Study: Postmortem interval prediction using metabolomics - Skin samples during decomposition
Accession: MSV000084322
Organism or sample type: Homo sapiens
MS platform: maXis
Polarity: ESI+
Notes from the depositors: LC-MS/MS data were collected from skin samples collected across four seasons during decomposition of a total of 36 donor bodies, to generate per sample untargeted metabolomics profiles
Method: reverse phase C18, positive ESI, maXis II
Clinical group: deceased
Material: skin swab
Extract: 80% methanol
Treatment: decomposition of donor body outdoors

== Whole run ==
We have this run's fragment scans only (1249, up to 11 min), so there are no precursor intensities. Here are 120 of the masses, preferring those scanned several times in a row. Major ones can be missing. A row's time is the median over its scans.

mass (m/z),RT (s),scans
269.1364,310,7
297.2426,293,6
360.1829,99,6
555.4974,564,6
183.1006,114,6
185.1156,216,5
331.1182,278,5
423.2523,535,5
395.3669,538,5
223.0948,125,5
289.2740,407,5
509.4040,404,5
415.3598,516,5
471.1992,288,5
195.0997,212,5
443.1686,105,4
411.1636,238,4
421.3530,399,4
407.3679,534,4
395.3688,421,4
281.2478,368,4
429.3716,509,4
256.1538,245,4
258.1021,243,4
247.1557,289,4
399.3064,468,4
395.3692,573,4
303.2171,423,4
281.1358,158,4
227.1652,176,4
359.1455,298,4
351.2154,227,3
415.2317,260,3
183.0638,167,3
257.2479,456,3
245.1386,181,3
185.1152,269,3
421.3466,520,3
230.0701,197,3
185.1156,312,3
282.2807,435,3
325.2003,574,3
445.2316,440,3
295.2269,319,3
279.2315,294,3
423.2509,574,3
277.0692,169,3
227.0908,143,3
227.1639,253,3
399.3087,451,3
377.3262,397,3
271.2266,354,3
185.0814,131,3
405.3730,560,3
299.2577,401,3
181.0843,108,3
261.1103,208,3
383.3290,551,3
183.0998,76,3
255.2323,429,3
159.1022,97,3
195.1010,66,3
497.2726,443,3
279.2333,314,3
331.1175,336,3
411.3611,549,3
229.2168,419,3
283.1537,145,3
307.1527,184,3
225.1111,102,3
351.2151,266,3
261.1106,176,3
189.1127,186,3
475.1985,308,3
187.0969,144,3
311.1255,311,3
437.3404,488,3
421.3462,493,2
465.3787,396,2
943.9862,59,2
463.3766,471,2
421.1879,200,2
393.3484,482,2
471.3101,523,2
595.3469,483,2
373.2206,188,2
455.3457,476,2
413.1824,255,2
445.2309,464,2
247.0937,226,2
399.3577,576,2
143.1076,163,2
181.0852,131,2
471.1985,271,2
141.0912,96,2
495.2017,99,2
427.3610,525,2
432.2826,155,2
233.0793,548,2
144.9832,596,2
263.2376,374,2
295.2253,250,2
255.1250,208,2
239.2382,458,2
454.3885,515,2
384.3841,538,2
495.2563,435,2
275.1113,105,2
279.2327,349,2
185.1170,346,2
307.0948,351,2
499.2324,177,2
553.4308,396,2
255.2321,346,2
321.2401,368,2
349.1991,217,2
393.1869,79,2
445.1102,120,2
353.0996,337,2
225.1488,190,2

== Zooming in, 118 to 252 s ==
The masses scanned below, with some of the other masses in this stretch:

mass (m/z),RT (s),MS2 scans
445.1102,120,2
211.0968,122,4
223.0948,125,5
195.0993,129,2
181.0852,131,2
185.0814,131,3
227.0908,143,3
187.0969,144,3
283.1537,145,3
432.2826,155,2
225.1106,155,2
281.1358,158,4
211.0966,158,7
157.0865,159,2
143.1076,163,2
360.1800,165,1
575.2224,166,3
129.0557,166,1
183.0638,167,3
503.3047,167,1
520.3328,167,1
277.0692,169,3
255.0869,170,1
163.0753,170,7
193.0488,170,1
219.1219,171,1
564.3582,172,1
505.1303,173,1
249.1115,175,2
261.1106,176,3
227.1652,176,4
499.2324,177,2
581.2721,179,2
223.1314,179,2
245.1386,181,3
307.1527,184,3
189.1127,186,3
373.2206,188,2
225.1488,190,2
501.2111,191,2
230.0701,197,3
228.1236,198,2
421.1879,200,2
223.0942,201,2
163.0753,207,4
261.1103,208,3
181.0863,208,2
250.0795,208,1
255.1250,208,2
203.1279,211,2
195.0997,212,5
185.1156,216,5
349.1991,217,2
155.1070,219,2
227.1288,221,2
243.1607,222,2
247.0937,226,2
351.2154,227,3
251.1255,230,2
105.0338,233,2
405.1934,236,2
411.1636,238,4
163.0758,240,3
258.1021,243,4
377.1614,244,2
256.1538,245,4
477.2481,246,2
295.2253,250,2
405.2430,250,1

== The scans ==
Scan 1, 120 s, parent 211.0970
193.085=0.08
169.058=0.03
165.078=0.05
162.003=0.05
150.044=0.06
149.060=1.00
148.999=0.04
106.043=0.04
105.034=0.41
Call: C11H15O4+; most likely C11H14O4 as [M+H]+. No structure assigned.
Structure candidates for C11H14O4 [M+H]+, most likely first: 2-(2-Hydroxyethoxy)ethyl benzoate, O=C(OCCOCCO)c1ccccc1, p=0.25; other, p=0.75
Peaks: 105.034 C7H5O+; 149.060 C9H9O2+; 193.085 C11H13O3+

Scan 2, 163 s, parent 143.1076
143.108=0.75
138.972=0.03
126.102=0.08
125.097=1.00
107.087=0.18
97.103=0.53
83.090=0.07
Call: C8H15O2+; most likely C8H14O2 as [M+H]+. No structure assigned. Class: Lactones.
Structure candidates for C8H14O2 [M+H]+, most likely first: CCCC1CCCC(=O)O1, p=0.29; gamma-Octanolactone, CCCCC1CCC(=O)O1, p=0.12; other, p=0.59
Peaks: 97.103 C7H13+; 107.087 C8H11+; 125.097 C8H13O+; 143.108 precursor

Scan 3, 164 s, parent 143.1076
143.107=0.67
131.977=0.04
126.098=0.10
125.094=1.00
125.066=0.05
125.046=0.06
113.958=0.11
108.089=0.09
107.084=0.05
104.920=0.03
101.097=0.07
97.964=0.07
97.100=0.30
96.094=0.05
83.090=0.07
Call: Composition C8H15O2+; not identified further. A better scan would help confirm this.

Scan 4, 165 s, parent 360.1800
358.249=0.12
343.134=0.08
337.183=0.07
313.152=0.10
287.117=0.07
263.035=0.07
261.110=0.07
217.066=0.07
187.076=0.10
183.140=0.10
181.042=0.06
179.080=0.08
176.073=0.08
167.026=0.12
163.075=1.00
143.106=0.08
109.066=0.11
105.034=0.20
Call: Tentatively Di(propylene glycol) dibenzoate, CC(COCC(C)OC(=O)c1ccccc1)OC(=O)c1ccccc1 or a related isomer (C20H22O5, [M+NH4]+). A better scan would help confirm this.
Structure candidates for C20H22O5 [M+NH4]+, most likely first: Di(propylene glycol) dibenzoate, CC(COCC(C)OC(=O)c1ccccc1)OC(=O)c1ccccc1, p=0.26; 2-(2-benzoyloxypropoxy)propyl benzoate, CC(COC(=O)c1ccccc1)OCC(C)OC(=O)c1ccccc1, p=0.09; 2-(1-benzoyloxypropan-2-yloxy)propyl benzoate, CC(COC(=O)c1ccccc1)OC(C)COC(=O)c1ccccc1, p=0.08; 3-(3-benzoyloxypropoxy)propyl benzoate, O=C(OCCCOCCCOC(=O)c1ccccc1)c1ccccc1, p=0.06; other, p=0.51
Peaks: 105.034 C7H5O+; 109.066 C7H9O+; 143.106 C8H15O2+; 163.075 C10H11O2+; 183.140 C11H19O2+; 187.076 C12H11O2+; 261.110 C15H17O4+

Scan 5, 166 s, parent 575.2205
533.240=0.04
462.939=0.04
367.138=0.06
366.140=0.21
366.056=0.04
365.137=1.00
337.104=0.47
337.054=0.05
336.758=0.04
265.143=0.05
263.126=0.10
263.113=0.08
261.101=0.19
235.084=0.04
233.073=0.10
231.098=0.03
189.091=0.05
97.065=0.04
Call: C31H36NaO9+; most likely C31H36O9 as [M+Na]+. No structure assigned. A better scan would help confirm this.
Peaks: 97.065 C6H9O+; 189.091 C12H13O2+; 263.113 C11H19O7+

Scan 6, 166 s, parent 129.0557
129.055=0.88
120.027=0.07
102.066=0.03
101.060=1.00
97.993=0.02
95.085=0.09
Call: C6H9O3+; most likely C6H8O3 as [M+H]+. No structure assigned.
Structure candidates for C6H8O3 [M+H]+, most likely first: Furaneol, CC1=C(O)C(=O)C(C)O1, p=0.15; 5-hydroxy-3,4-dimethyl-3H-furan-2-one, CC1=C(O)OC(=O)C1C, p=0.04; other, p=0.81
Peaks: 101.060 C5H9O2+; 129.055 precursor

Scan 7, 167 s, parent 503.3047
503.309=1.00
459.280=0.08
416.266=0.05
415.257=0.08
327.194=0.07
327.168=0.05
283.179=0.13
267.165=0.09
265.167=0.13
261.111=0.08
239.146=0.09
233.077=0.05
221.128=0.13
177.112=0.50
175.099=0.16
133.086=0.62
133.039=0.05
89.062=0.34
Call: [M+H]+ of C22H46O12, probably undecaethylene glycol, OCCOCCOCCOCCOCCOCCOCCOCCOCCOCCOCCO. Class: Organooxygen compounds.
Structure candidates for C22H46O12 [M+H]+, most likely first: undecaethylene glycol, OCCOCCOCCOCCOCCOCCOCCOCCOCCOCCOCCO, p=0.83; other, p=0.17
Peaks: 133.086 C6H13O3+ (*CCOCCOCCO); 177.112 C8H17O4+ (*CCOCCOCCOCCO); 239.146 C17H19O+; 261.111 C15H17O4+; 265.167 C12H25O6+ (*CCOCCOCCOCCOCCOCCO); 327.168 C13H27O9+; 415.257 C18H39O10+ (*OCCOCCOCCOCCOCCOCCOCCOCCOCCO); 459.280 C20H43O11+; 503.309 precursor

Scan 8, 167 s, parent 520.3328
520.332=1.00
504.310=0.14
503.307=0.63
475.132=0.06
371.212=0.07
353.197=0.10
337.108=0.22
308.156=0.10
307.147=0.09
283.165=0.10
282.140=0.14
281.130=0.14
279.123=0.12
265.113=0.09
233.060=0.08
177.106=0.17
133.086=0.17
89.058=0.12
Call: Appears at about the same time as scan 7, and together they fit one molecule, C22H46O12, as [M+H]+ there and [M+NH4]+ here. That would make the ion C22H50NO12+.

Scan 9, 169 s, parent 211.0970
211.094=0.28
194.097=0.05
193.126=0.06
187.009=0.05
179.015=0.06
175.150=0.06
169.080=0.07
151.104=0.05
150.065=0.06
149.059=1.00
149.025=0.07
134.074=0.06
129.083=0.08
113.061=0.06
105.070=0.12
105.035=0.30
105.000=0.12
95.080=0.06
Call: [M+H]+ of C11H14O4, probably 2-(2-Hydroxyethoxy)ethyl benzoate, O=C(OCCOCCO)c1ccccc1. Class: Benzene and substituted derivatives. A better scan would help confirm this.
Structure candidates for C11H14O4 [M+H]+, most likely first: 2-(2-Hydroxyethoxy)ethyl benzoate, O=C(OCCOCCO)c1ccccc1, p=0.76; other, p=0.24
Peaks: 105.035 C7H5O+ benzoyl; 105.070 C8H9+; 113.061 C6H9O2+; 149.025 C8H5O3+; 149.059 C9H9O2+ (*CCOC(=O)c1ccccc1); 211.094 precursor

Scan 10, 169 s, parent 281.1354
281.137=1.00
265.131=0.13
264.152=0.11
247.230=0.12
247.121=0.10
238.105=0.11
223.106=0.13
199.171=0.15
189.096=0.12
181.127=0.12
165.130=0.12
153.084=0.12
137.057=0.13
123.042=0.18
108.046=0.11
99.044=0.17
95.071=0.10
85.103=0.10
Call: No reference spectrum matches. No formula scored well. By mass alone: 85.103 C6H13+.

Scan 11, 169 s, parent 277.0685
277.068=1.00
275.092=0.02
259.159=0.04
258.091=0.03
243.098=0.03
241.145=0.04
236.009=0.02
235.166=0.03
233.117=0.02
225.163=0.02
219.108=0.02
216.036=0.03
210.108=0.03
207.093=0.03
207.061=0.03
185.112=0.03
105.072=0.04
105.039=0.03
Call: Composition C12H14NaO6+; not identified further. Another ion of the same compound would help confirm this.

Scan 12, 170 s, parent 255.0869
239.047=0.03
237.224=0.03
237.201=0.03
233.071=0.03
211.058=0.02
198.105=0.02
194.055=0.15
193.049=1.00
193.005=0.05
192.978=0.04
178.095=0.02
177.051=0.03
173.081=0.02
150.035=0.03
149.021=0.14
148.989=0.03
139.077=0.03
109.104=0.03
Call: C12H15O6+; most likely C12H14O6 as [M+H]+. No structure assigned. A better scan would help confirm this.
Structure candidates for C12H14O6 [M+H]+, most likely first: Bis(2-Hydroxyethyl) terephthalate, O=C(OCCO)c1ccc(C(=O)OCCO)cc1, p=0.13; 4-[2-(2-hydroxyethoxy)ethoxycarbonyl]benzoic acid, O=C(O)c1ccc(C(=O)OCCOCCO)cc1, p=0.05; bis(2-hydroxyethyl) benzene-1,2-dicarboxylate, O=C(OCCO)c1ccccc1C(=O)OCCO, p=0.04; bis(1-hydroxyethyl) benzene-1,2-dicarboxylate, CC(O)OC(=O)c1ccccc1C(=O)OC(C)O, p=0.03; other, p=0.75
Peaks: 193.049 C10H9O4+

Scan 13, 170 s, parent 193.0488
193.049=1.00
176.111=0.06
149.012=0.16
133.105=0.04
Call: Best ion formula, uncertain: C10H9O4+. A better scan would help confirm this.

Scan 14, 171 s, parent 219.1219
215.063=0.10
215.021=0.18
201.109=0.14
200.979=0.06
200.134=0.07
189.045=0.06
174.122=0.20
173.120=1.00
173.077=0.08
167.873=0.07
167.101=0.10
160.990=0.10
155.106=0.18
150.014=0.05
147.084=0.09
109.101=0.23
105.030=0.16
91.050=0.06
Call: Best ion formula, uncertain: C10H19O5+. A better scan would help confirm this.

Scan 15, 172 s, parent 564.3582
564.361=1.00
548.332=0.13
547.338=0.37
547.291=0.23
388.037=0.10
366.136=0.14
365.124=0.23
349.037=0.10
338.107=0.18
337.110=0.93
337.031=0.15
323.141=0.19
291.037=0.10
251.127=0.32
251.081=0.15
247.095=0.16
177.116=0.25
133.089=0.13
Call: Best ion formula, uncertain: C24H54NO13+. A better scan would help confirm this.

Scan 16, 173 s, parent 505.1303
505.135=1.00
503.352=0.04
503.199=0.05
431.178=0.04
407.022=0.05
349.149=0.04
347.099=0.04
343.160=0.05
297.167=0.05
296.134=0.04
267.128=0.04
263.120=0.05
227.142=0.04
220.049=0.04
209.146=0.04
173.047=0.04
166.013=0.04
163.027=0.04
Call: Composition C22H26NaO12+; not identified further. Another ion of the same compound would help confirm this.

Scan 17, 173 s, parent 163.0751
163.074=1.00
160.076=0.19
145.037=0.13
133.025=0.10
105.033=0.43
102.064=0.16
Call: C10H11O2+; most likely C10H10O2 as [M+H]+. No structure assigned.

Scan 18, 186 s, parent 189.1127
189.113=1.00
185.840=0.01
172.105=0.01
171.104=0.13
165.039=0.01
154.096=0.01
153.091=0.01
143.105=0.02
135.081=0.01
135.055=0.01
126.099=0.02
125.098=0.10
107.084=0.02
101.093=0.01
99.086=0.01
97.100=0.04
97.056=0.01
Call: Putatively Azelaic acid (C9H16O4, [M+H]+): O=C(O)CCCCCCCC(=O)O. Belongs to Fatty Acyls.
Peaks: 97.100 C7H13+; 107.084 C8H11+; 125.098 C8H13O+; 135.081 C9H11O+; 143.105 C8H15O2+; 153.091 C9H13O2+; 171.104 C9H15O3+; 189.113 precursor

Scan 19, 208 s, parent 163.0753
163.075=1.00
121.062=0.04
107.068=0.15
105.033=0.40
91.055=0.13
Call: C10H11O2+; most likely C10H10O2 as [M+H]+. No structure assigned.
Peaks: 91.055 C7H7+; 105.033 C7H5O+; 163.075 precursor

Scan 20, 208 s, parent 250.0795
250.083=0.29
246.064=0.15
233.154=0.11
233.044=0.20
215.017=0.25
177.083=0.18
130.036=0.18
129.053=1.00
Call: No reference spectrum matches. Formula candidates: C11H12N3O4+ 0.09.

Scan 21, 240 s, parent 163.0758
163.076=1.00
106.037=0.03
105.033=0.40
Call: Composition C10H11O2+; not identified further. Possibly formed in the source.
Peaks: 105.033 C7H5O+; 163.076 precursor

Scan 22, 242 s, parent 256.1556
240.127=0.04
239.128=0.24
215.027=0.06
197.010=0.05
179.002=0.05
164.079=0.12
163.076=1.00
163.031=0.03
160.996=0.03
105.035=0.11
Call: C13H22NO4+; most likely C13H18O4 as [M+NH4]+. No structure assigned. Class: Benzene and substituted derivatives.
Structure candidates for C13H18O4 [M+NH4]+, most likely first: 1-(2-hydroxypropoxy)propan-2-yl benzoate, CC(O)COCC(C)OC(=O)c1ccccc1, p=0.28; 1-(1-hydroxypropan-2-yloxy)propan-2-yl benzoate, CC(CO)OCC(C)OC(=O)c1ccccc1, p=0.09; 2-(2-hydroxypropoxy)propyl benzoate, CC(O)COC(C)COC(=O)c1ccccc1, p=0.07; 2-(1-hydroxypropan-2-yloxy)propyl benzoate, CC(CO)OC(C)COC(=O)c1ccccc1, p=0.03; other, p=0.53
Peaks: 105.035 C7H5O+; 163.076 C10H11O2+; 239.128 C13H19O4+

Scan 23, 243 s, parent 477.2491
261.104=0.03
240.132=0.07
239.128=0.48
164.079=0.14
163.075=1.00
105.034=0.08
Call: Comes out with scan 22, and the two masses fit one molecule, C13H18O4, as [M+NH4]+ there and [2M+H]+ here. The ion is then C26H37O8+.
Peaks: 105.034 C7H5O+; 163.075 C10H11O2+; 239.128 C13H19O4+

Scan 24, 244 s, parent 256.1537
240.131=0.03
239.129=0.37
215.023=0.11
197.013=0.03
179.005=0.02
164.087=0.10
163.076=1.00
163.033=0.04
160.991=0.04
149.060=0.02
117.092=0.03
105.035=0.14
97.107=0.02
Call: C13H22NO4+; most likely C13H18O4 as [M+NH4]+. No structure assigned. Class: Benzene and substituted derivatives.
Structure candidates for C13H18O4 [M+NH4]+, most likely first: 1-(2-hydroxypropoxy)propan-2-yl benzoate, CC(O)COCC(C)OC(=O)c1ccccc1, p=0.28; 1-(1-hydroxypropan-2-yloxy)propan-2-yl benzoate, CC(CO)OCC(C)OC(=O)c1ccccc1, p=0.09; 2-(2-hydroxypropoxy)propyl benzoate, CC(O)COC(C)COC(=O)c1ccccc1, p=0.07; 2-(1-hydroxypropan-2-yloxy)propyl benzoate, CC(CO)OC(C)COC(=O)c1ccccc1, p=0.03; other, p=0.53
Peaks: 105.035 C7H5O+; 163.076 C10H11O2+; 239.129 C13H19O4+

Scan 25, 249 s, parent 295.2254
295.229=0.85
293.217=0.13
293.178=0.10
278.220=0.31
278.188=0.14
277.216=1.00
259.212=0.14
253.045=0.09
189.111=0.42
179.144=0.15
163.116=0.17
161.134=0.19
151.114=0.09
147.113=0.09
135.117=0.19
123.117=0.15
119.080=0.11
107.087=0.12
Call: Composition C18H31O3+; not identified further.
Peaks: 107.087 C8H11+; 123.117 C9H15+; 135.117 C10H15+; 151.114 C10H15O+; 161.134 C12H17+; 179.144 C12H19O+; 277.216 C18H29O2+; 295.229 precursor

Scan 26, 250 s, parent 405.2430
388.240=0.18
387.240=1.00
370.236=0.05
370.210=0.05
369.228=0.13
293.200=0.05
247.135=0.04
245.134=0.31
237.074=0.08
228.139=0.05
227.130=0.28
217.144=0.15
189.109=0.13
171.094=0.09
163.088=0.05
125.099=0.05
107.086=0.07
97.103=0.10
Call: Best ion formula, uncertain: C20H37O8+.
Peaks: 97.103 C7H13+; 107.086 C8H11+; 217.144 C11H21O4+; 227.130 C12H19O4+; 369.228 C20H33O6+; 387.240 C20H35O7+

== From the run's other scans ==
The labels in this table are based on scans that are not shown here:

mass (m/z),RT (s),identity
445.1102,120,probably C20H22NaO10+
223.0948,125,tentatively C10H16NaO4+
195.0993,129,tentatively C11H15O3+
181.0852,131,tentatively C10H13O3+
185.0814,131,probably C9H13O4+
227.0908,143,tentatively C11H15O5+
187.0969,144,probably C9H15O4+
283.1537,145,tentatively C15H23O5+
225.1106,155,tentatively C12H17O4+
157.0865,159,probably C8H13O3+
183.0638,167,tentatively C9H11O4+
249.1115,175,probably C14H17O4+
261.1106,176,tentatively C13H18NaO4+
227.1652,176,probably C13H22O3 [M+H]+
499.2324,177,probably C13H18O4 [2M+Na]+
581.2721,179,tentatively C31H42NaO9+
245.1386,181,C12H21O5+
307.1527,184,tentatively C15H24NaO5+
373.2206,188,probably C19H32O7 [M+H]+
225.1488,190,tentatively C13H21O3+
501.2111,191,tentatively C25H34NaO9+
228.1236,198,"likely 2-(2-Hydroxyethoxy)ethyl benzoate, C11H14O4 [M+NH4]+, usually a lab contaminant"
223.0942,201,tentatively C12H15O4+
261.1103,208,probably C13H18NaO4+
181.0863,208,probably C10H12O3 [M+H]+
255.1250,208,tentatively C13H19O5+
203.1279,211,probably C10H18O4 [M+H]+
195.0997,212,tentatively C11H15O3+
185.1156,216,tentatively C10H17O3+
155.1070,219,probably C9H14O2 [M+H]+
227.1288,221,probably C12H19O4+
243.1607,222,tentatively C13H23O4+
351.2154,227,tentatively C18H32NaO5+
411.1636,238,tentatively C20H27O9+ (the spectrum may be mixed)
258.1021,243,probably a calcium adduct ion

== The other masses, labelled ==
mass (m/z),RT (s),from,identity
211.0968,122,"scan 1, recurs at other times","probably C11H14O4 [M+H]+ (perhaps background, or a peak's tail)"
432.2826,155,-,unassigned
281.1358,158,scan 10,unassigned
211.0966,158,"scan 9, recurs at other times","likely 2-(2-Hydroxyethoxy)ethyl benzoate, C11H14O4 [M+H]+, usually a lab contaminant (perhaps background, or a peak's tail)"
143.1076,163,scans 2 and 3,probably C8H14O2 [M+H]+
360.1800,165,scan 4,"tentatively Di(propylene glycol) dibenzoate or an isomer, C20H22O5 [M+NH4]+, usually a lab contaminant"
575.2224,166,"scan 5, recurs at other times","probably C31H36O9 [M+Na]+ (perhaps background, or a peak's tail)"
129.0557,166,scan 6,probably C6H8O3 [M+H]+
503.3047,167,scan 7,"likely undecaethylene glycol, C22H46O12 [M+H]+, usually a lab contaminant"
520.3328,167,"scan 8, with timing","probably [M+NH4]+ of the molecule that gives 503.3047 (likely undecaethylene glycol), usually a lab contaminant"
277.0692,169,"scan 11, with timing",probably [M+Na]+ of the molecule that gives 255.0869 (C12H14O6)
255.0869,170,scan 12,probably C12H14O6 [M+H]+
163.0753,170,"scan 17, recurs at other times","probably C10H10O2 [M+H]+ (perhaps background, or a peak's tail)"
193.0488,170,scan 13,tentatively C10H9O4+
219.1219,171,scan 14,tentatively C10H19O5+
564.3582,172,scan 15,tentatively C24H54NO13+
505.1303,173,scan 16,probably C22H26NaO12+
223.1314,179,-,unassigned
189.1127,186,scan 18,"putatively Azelaic acid, C9H16O4 [M+H]+"
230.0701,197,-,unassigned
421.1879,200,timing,"probably [2M+H]+ of the molecule that gives 228.1236 (likely 2-(2-Hydroxyethoxy)ethyl benzoate), usually a lab contaminant"
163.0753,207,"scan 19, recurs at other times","probably C10H10O2 [M+H]+ (perhaps background, or a peak's tail)"
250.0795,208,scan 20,unassigned
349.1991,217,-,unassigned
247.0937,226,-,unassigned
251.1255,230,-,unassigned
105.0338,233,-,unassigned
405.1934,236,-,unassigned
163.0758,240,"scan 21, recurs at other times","C10H11O2+ (perhaps background, or a peak's tail)"
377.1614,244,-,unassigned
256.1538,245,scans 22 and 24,probably C13H18O4 [M+NH4]+
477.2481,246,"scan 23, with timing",probably [2M+H]+ of the molecule that gives 256.1538 (C13H18O4)
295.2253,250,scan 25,C18H31O3+
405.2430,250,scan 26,tentatively C20H37O8+

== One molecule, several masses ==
- At 167 s, 2 masses probably come from one molecule, likely undecaethylene glycol (C22H46O12), usually a lab contaminant: 503.3047 [M+H]+ and 520.3328 [M+NH4]+.
- At 170 s, 2 masses probably come from one molecule, C12H14O6: 255.0869 [M+H]+ and 277.0692 [M+Na]+.
- At 198 s, 2 masses probably come from one molecule, likely 2-(2-Hydroxyethoxy)ethyl benzoate (C11H14O4), usually a lab contaminant: 228.1236 [M+NH4]+ and 421.1879 [2M+H]+.
- At 245 s, 2 masses probably come from one molecule, C13H18O4: 256.1538 [M+NH4]+ and 477.2481 [2M+H]+.